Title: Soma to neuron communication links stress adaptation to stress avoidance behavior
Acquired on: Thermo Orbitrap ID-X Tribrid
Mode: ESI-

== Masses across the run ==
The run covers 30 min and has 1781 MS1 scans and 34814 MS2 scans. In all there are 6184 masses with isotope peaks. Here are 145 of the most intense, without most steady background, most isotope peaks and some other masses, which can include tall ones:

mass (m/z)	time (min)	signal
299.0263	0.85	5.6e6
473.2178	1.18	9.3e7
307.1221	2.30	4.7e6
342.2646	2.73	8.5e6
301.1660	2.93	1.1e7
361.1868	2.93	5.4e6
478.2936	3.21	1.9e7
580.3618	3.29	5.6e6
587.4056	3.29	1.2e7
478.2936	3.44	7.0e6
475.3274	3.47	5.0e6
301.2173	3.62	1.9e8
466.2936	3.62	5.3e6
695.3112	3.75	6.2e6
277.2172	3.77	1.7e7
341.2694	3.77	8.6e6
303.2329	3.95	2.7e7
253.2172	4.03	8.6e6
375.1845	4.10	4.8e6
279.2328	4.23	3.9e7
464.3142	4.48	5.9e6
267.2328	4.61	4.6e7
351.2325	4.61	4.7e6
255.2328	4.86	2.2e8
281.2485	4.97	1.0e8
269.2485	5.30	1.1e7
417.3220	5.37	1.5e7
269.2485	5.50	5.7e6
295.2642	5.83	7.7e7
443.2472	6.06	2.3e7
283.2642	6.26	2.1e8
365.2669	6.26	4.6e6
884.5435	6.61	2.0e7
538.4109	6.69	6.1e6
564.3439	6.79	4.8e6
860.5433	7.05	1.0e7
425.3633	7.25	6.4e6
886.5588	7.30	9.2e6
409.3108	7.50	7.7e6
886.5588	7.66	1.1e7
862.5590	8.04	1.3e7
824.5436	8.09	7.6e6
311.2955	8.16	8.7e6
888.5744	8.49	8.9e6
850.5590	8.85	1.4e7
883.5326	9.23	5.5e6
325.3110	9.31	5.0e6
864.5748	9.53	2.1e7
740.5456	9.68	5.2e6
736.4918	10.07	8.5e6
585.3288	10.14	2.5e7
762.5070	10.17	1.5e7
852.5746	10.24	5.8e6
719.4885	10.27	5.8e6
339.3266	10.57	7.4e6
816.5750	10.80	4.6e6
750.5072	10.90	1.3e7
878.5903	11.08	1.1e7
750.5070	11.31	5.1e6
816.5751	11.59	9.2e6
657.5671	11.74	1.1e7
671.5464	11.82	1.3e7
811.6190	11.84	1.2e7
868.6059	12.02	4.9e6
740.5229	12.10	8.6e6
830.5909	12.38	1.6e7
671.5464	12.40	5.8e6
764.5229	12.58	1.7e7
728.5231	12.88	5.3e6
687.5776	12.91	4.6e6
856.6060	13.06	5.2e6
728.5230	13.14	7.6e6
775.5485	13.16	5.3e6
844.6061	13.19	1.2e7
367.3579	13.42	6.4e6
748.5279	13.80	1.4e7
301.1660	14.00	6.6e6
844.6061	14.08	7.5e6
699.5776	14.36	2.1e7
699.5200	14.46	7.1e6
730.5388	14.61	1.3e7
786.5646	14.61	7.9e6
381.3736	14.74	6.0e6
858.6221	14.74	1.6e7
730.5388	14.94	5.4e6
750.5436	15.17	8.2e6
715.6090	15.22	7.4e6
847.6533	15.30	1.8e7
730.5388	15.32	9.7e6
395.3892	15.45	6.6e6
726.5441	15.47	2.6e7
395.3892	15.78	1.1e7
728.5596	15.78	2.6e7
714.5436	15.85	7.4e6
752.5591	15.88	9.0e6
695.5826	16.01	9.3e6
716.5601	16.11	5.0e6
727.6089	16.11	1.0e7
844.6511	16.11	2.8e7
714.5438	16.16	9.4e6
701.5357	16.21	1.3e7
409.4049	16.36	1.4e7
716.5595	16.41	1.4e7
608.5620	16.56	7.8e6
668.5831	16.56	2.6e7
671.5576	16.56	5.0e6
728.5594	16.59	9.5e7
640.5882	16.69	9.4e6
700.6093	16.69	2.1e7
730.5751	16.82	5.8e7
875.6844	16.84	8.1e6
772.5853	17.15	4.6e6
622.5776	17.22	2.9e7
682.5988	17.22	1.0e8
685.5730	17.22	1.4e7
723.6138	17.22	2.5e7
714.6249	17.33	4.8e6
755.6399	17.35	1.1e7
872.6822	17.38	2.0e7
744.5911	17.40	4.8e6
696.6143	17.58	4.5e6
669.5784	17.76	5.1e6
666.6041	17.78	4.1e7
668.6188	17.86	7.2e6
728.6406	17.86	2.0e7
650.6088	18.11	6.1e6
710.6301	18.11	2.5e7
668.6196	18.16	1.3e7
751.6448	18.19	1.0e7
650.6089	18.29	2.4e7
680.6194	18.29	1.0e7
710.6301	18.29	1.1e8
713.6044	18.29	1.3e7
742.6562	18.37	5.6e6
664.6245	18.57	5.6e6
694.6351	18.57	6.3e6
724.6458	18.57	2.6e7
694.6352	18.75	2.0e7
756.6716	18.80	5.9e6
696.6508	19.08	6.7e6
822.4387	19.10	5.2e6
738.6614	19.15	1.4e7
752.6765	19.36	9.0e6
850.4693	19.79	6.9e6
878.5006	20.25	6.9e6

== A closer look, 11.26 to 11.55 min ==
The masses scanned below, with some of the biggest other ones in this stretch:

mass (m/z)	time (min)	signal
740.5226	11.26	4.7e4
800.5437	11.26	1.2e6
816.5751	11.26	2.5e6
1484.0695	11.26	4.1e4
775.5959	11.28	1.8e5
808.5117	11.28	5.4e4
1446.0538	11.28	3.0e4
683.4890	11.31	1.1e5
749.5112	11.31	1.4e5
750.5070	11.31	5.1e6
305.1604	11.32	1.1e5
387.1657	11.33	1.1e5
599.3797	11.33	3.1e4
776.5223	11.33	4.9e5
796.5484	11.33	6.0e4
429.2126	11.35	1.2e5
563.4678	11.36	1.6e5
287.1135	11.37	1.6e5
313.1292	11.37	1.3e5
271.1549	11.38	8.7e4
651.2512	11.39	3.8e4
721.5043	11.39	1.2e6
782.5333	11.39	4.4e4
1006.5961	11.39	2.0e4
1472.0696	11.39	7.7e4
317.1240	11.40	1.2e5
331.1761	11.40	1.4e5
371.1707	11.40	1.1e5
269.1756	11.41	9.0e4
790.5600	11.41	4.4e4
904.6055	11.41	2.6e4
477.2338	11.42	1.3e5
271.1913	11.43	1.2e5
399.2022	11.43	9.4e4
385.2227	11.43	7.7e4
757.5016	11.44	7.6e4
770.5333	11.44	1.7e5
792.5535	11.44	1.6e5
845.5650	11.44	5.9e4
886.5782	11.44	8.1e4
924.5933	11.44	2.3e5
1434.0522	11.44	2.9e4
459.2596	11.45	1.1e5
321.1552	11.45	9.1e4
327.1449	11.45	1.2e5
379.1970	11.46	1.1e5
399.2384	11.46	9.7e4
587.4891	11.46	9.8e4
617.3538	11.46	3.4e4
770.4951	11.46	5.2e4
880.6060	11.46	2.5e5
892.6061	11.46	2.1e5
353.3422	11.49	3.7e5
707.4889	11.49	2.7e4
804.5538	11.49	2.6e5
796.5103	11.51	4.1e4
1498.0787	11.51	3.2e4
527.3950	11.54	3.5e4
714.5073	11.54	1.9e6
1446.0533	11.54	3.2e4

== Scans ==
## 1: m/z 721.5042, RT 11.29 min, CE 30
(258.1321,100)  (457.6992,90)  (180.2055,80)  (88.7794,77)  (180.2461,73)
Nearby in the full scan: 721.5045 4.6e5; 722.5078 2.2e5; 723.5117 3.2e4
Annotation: Tentative composition C45H69O7-. This scan alone may not settle the call. Much of the strong signal is not assigned to this ion.

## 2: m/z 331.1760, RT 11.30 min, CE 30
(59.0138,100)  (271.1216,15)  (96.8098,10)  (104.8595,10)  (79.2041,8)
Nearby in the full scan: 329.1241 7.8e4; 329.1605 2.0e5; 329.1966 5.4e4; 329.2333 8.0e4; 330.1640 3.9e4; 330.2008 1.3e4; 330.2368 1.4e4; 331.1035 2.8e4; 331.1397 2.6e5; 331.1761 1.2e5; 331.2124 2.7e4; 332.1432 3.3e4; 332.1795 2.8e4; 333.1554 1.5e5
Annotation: Tentative composition C16H27O7-. The spectrum may be mixed.
Fragment ions:
59.0138: C2H3O2-

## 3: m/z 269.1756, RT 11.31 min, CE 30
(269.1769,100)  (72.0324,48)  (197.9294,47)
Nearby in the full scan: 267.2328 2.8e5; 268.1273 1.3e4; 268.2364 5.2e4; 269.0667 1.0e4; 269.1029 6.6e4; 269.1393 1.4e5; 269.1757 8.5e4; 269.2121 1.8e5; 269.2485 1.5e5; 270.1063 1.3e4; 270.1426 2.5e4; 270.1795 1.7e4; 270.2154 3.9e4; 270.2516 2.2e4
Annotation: Tentative composition C15H25O4-. This scan alone may not settle the call. The spectrum may be mixed.

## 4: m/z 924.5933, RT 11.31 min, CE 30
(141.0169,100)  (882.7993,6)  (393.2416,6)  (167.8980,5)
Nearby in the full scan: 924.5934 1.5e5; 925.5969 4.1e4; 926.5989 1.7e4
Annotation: Tentative composition C50H87NO12P-. Another ion of the same compound would help confirm this. Much of the strong signal is not assigned to this ion.

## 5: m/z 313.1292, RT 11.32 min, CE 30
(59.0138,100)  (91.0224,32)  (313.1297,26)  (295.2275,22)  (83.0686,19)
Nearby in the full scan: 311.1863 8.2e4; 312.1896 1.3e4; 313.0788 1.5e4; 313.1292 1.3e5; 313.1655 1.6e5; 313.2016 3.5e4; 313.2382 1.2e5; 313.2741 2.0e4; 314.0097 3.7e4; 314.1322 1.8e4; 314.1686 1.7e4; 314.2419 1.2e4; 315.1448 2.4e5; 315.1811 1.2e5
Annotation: Tentative composition C15H21O7-. This scan alone may not settle the call. The spectrum may be mixed.
Fragment ions:
313.1297: C15H21O7- (precursor)
59.0138: C2H3O2-

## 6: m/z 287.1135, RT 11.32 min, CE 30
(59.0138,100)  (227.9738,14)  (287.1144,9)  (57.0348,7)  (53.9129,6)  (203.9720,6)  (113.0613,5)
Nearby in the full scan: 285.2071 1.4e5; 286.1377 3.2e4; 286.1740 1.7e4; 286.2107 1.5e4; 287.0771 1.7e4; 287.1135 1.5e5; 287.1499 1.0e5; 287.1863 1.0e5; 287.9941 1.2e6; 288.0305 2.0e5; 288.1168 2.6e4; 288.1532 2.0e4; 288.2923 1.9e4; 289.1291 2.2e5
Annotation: Tentative composition C13H19O7-. The spectrum may be mixed.
Fragment ions:
287.1144: C13H19O7- (precursor)
113.0613: C6H9O2-
59.0138: C2H3O2-
57.0348: C3H5O-

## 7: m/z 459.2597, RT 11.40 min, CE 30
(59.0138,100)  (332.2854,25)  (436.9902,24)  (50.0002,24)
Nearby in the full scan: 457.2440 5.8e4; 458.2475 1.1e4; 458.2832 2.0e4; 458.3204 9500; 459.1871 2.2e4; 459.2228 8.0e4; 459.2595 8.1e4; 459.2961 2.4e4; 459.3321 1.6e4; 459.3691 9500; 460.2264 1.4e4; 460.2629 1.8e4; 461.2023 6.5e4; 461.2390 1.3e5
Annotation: Tentative composition C23H39O9-. This scan alone may not settle the call. The spectrum may be mixed.
Fragment ions:
59.0138: C2H3O2-

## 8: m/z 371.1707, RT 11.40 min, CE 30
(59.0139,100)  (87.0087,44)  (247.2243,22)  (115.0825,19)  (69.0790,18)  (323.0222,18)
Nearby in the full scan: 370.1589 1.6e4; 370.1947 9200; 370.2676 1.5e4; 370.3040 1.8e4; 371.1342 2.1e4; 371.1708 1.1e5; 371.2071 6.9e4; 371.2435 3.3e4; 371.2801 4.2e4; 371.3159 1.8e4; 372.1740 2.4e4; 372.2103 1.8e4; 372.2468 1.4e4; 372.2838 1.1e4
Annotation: Tentative composition C18H27O8-. The spectrum may be mixed.
Fragment ions:
87.0087: C3H3O3-
59.0139: C2H3O2-

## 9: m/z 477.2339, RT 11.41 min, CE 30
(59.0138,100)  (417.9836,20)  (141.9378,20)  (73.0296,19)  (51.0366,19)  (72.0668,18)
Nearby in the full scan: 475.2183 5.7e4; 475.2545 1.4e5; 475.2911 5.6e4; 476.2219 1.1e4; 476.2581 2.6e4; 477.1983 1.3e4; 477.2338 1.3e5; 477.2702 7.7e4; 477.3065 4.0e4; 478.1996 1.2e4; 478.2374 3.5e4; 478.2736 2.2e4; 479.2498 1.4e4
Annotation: Ion formula C22H37O11-; adduct and structure open. This scan alone may not settle the call. The spectrum may be mixed.
Fragment ions:
73.0296: C3H5O2-
59.0138: C2H3O2-

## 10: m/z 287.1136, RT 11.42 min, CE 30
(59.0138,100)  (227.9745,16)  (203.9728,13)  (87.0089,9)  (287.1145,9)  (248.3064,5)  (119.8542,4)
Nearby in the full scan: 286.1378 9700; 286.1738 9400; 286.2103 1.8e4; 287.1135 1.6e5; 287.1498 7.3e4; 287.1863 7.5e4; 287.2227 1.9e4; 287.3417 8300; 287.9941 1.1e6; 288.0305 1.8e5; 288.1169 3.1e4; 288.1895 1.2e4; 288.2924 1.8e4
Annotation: Tentative composition C13H19O7-. The spectrum may be mixed.
Fragment ions:
287.1145: C13H19O7- (precursor)
87.0089: C3H3O3-
59.0138: C2H3O2-

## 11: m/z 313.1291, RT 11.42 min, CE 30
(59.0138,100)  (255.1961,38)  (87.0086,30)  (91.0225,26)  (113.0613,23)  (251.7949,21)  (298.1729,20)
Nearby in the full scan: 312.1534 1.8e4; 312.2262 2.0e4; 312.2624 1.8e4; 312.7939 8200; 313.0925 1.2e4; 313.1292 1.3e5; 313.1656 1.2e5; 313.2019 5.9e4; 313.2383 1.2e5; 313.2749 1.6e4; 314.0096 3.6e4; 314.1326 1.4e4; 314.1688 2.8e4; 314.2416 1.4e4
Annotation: Tentative composition C15H21O7-. This scan alone may not settle the call. The spectrum may be mixed.
Fragment ions:
113.0613: C6H9O2-
87.0086: C3H3O3-
59.0138: C2H3O2-

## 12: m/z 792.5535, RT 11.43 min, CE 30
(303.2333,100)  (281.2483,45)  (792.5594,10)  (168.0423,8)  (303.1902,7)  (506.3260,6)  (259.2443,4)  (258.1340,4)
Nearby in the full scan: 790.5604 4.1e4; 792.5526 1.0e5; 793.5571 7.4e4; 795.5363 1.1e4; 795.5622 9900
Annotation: Ion C45H79NO8P-, likely [M-H]- of C45H80NO8P; structure open.
Structure candidates for C45H80NO8P [M-H]-, most likely first:
PE-NMe2(18:1(9Z)/20:4(5Z,8Z,11Z,14Z)), CCCCCC=CCC=CCC=CCC=CCCCC(=O)OC(COC(=O)CCCCCCCC=CCCCCCCCC)COP(=O)(O)OCCN(C)C 0.24
PE-NMe2(20:4(5Z,8Z,11Z,14Z)/18:1(9Z)), CCCCCC=CCC=CCC=CCC=CCCCC(=O)OCC(COP(=O)(O)OCCN(C)C)OC(=O)CCCCCCCC=CCCCCCCCC 0.14
not listed 0.62
Fragment ions:
792.5594: C45H79NO8P- (precursor)
506.3260: C25H49NO7P-
303.2333: C20H31O2-
281.2483: C18H33O2-
168.0423: C4H11NO4P-

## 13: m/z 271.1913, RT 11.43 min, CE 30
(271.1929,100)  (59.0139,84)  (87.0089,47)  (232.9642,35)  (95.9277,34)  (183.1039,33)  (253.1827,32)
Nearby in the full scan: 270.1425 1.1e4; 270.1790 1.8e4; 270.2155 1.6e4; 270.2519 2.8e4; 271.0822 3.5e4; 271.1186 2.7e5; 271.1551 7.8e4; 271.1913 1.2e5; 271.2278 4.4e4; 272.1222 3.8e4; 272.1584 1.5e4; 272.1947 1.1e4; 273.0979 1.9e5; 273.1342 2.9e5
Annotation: Tentative composition C15H27O4-. The spectrum may be mixed.

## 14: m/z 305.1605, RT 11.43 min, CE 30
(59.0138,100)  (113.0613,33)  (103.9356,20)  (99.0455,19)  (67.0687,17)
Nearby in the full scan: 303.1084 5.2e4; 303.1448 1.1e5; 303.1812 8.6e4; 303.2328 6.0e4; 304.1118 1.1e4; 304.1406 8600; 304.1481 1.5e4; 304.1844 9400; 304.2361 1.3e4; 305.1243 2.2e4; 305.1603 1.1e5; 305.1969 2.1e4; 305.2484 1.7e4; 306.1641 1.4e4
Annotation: Tentative composition C14H25O7-.
Fragment ions:
113.0613: C6H9O2-
99.0455: C5H7O2-
59.0138: C2H3O2-

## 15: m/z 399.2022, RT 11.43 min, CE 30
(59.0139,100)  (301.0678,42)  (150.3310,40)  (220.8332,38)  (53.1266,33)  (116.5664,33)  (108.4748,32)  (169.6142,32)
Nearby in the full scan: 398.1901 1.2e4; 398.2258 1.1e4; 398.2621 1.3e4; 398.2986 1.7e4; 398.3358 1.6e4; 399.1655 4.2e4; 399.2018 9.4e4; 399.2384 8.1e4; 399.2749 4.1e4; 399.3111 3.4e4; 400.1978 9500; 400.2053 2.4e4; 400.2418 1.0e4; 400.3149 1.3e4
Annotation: Tentative composition C20H31O8-. Much of the strong signal is not assigned to this ion. The spectrum may be mixed.

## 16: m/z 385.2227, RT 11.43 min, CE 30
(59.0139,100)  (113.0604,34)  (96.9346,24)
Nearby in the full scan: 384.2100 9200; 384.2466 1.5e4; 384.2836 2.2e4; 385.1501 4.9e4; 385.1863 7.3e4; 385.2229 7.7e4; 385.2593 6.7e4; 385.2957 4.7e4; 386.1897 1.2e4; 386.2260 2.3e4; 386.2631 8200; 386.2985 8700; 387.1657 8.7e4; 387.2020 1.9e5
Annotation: Ion formula C20H33O7-; adduct and structure open.
Fragment ions:
113.0604: C6H9O2-
59.0139: C2H3O2-

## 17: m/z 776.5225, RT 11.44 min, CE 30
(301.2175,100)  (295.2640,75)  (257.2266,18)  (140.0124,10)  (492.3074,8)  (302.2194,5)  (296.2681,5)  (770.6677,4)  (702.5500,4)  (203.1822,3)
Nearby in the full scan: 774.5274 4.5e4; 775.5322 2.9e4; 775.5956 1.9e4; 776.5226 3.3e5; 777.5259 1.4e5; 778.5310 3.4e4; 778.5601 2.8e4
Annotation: PE 19:1_20:5, C44H76NO8P, [M-H]-; phosphatidylethanolamine by its class-specific fragments.
Fragment ions:
301.2175: C20H29O2-
295.2640: C19H35O2-
257.2266: C19H29-
140.0124: C2H7NO4P-

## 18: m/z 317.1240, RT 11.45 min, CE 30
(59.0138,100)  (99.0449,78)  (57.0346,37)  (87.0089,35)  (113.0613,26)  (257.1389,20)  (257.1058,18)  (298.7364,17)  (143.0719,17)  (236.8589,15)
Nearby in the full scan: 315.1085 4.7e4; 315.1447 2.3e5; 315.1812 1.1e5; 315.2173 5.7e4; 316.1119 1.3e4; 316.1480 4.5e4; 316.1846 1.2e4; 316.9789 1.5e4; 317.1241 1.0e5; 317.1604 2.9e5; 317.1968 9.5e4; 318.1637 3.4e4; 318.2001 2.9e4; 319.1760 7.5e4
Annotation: Tentative composition C14H21O8-. The spectrum may be mixed.
Fragment ions:
143.0719: C7H11O3-
113.0613: C6H9O2-
99.0449: C5H7O2-
87.0089: C3H3O3-
59.0138: C2H3O2-
57.0346: C3H5O-

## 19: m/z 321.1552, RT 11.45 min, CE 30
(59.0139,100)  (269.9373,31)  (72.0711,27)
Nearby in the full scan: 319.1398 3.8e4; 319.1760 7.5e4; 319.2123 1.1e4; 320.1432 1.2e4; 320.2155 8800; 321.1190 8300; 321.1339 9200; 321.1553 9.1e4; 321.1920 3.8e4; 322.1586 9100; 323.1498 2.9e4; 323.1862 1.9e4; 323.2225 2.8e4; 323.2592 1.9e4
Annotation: Tentative composition C14H25O8-.
Fragment ions:
59.0139: C2H3O2-

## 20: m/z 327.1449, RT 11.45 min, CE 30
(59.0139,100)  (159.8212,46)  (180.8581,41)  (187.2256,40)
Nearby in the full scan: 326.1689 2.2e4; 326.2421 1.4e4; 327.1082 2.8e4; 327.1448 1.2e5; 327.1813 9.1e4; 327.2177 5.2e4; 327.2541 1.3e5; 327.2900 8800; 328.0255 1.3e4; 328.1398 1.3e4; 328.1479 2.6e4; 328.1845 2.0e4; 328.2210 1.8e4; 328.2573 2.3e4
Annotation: Tentative composition C16H23O7-. This scan alone may not settle the call. The spectrum may be mixed.

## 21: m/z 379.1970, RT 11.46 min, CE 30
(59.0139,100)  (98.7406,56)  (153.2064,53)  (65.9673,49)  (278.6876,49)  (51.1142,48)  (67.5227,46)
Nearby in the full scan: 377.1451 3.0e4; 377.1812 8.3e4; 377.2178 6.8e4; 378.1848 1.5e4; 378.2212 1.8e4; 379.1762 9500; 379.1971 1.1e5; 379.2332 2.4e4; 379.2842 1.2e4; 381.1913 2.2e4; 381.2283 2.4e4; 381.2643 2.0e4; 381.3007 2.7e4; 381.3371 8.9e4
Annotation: Tentative composition C17H31O9-. This scan alone may not settle the call. Much of the strong signal is not assigned to this ion.

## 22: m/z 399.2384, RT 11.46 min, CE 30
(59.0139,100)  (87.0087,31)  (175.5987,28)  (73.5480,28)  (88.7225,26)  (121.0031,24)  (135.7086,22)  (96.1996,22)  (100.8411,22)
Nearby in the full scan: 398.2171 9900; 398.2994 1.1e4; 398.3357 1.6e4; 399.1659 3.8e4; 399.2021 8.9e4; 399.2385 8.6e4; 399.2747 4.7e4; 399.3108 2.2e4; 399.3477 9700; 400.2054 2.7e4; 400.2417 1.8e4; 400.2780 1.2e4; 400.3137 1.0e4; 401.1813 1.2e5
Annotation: Ion formula C21H35O7-; adduct and structure open. Much of the strong signal is not assigned to this ion. The spectrum may be mixed.

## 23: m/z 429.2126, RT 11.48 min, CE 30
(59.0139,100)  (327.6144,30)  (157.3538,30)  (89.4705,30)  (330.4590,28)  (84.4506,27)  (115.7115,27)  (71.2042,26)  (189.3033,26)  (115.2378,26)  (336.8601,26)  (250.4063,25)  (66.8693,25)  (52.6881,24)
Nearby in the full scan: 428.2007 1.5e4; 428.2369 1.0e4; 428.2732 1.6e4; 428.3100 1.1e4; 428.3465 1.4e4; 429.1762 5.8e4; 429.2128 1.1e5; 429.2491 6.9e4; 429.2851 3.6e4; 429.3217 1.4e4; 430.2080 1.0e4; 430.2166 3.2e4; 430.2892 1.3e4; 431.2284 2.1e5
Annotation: Ion formula C21H33O9-; adduct and structure open. This scan alone may not settle the call. Much of the strong signal is not assigned to this ion. The spectrum may be mixed.

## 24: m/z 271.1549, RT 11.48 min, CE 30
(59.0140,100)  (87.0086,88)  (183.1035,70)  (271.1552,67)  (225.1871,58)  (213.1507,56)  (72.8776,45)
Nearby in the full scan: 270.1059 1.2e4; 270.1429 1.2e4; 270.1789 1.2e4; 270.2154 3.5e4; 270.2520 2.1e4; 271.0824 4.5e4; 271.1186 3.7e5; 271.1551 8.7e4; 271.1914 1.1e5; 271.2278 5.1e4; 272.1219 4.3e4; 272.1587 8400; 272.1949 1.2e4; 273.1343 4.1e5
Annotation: Tentative composition C14H23O5-. This scan alone may not settle the call. The spectrum may be mixed.
Fragment ions:
271.1552: C14H23O5- (precursor)
183.1035: C10H15O3- (loss of C4H8O2)
87.0086: C3H3O3-
59.0140: C2H3O2-

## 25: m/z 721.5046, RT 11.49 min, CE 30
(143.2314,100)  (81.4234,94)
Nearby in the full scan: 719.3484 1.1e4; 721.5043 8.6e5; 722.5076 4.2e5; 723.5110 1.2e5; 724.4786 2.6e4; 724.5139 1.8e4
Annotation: Tentative composition C45H69O7-. This scan alone may not settle the call. Much of the strong signal is not assigned to this ion.

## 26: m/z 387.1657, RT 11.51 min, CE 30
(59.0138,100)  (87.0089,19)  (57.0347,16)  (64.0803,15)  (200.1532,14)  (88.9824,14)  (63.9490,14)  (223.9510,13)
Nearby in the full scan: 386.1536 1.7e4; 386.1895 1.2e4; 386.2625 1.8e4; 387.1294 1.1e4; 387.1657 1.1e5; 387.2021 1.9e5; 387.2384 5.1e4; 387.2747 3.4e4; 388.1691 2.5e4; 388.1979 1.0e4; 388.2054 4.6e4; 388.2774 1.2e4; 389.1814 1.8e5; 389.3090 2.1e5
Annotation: Ion formula C18H27O9-; adduct and structure open. This scan alone may not settle the call. The spectrum may be mixed.
Fragment ions:
87.0089: C3H3O3-
59.0138: C2H3O2-
57.0347: C3H5O-

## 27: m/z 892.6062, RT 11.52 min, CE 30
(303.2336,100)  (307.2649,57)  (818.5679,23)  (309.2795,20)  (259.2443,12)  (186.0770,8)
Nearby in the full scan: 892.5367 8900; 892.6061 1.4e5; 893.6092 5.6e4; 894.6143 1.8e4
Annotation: Level 3: PC 20:2_20:4 | C48H84NO8P | [M+CH3COO]-.
Fragment ions:
309.2795: C20H37O2-
307.2649: C20H35O2-
303.2336: C20H31O2-
186.0770: C8H12NO4-

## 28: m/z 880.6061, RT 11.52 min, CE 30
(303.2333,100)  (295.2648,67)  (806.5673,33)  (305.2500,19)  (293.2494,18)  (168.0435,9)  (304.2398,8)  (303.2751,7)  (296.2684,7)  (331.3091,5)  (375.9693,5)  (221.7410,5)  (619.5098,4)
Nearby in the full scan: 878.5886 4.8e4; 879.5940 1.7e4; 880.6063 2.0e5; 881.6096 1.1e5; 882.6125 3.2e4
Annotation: [M+CH3COO]- of PC 19:1_20:4, C47H84NO8P (rule-based lipid annotation). Double-bond positions are not determined.
Fragment ions:
619.5098: C42H67O3-
303.2333: C20H31O2-
295.2648: C19H35O2-
293.2494: C19H33O2-
168.0435: C4H11NO4P-

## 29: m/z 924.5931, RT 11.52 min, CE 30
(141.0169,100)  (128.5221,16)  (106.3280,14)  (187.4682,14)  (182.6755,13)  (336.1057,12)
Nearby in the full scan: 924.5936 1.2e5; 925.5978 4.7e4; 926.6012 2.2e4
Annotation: Tentative composition C50H87NO12P-. Another ion of the same compound would help confirm this. Much of the strong signal is not assigned to this ion.

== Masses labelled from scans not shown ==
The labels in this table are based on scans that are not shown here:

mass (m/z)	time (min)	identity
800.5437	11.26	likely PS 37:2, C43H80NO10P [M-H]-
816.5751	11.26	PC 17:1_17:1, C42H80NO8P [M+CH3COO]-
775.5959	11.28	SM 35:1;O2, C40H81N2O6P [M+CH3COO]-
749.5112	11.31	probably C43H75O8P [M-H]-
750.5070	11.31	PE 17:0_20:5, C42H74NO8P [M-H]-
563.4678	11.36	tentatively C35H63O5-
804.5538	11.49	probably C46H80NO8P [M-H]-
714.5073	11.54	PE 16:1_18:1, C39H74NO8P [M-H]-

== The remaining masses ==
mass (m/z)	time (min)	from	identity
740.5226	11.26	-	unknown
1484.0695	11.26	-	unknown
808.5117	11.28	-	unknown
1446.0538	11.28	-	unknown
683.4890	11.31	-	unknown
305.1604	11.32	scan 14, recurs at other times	tentatively C14H25O7- (perhaps background, or a peak's tail)
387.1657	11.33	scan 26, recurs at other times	probably C18H27O9- (the spectrum may be mixed) (perhaps background, or a peak's tail)
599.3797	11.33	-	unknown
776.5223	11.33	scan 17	PE 19:1_20:5, C44H76NO8P [M-H]-
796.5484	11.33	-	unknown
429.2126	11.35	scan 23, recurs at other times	probably C21H33O9- (the spectrum may be mixed) (perhaps background, or a peak's tail)
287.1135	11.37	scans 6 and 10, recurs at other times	tentatively C13H19O7- (the spectrum may be mixed) (perhaps background, or a peak's tail)
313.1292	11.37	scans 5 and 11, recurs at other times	tentatively C15H21O7- (the spectrum may be mixed) (perhaps background, or a peak's tail)
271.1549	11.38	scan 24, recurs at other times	tentatively C14H23O5- (the spectrum may be mixed) (perhaps background, or a peak's tail)
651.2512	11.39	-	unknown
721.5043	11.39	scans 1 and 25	tentatively C45H69O7- (the spectrum may be mixed)
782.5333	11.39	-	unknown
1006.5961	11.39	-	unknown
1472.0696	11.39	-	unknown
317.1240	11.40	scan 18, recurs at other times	tentatively C14H21O8- (the spectrum may be mixed) (perhaps background, or a peak's tail)
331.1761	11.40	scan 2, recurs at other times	tentatively C16H27O7- (the spectrum may be mixed) (perhaps background, or a peak's tail)
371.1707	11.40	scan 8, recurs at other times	tentatively C18H27O8- (the spectrum may be mixed) (perhaps background, or a peak's tail)
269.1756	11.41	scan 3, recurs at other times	tentatively C15H25O4- (the spectrum may be mixed) (perhaps background, or a peak's tail)
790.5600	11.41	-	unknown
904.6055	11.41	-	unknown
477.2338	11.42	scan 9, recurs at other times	probably C22H37O11- (the spectrum may be mixed) (perhaps background, or a peak's tail)
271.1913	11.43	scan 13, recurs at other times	tentatively C15H27O4- (the spectrum may be mixed) (perhaps background, or a peak's tail)
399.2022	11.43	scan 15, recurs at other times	tentatively C20H31O8- (the spectrum may be mixed) (perhaps background, or a peak's tail)
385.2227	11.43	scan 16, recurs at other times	C20H33O7- (perhaps background, or a peak's tail)
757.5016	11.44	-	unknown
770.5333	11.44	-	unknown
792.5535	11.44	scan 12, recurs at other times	probably C45H80NO8P [M-H]- (perhaps background, or a peak's tail)
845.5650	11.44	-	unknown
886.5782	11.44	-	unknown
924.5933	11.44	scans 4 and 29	tentatively C50H87NO12P- (the spectrum may be mixed)
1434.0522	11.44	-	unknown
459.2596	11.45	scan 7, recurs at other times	tentatively C23H39O9- (the spectrum may be mixed) (perhaps background, or a peak's tail)
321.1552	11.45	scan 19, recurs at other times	tentatively C14H25O8- (perhaps background, or a peak's tail)
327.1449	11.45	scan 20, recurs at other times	tentatively C16H23O7- (the spectrum may be mixed) (perhaps background, or a peak's tail)
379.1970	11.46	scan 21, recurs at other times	tentatively C17H31O9- (the spectrum may be mixed) (perhaps background, or a peak's tail)
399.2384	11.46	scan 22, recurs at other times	probably C21H35O7- (the spectrum may be mixed) (perhaps background, or a peak's tail)
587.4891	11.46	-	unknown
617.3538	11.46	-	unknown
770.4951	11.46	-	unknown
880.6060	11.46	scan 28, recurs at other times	PC 19:1_20:4, C47H84NO8P [M+CH3COO]- (perhaps background, or a peak's tail)
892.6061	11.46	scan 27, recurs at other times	PC 20:2_20:4, C48H84NO8P [M+CH3COO]- (perhaps background, or a peak's tail)
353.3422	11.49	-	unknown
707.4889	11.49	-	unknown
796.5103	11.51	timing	probably [M-H+CH3COONa]- of the molecule that gives 714.5073 (PE 16:1_18:1)
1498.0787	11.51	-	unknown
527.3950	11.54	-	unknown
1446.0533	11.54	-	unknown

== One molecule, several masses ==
- At 11.54 min, 2 masses probably come from one molecule, PE 16:1_18:1 (C39H74NO8P): 714.5073 [M-H]- and 796.5103 [M-H+CH3COONa]-.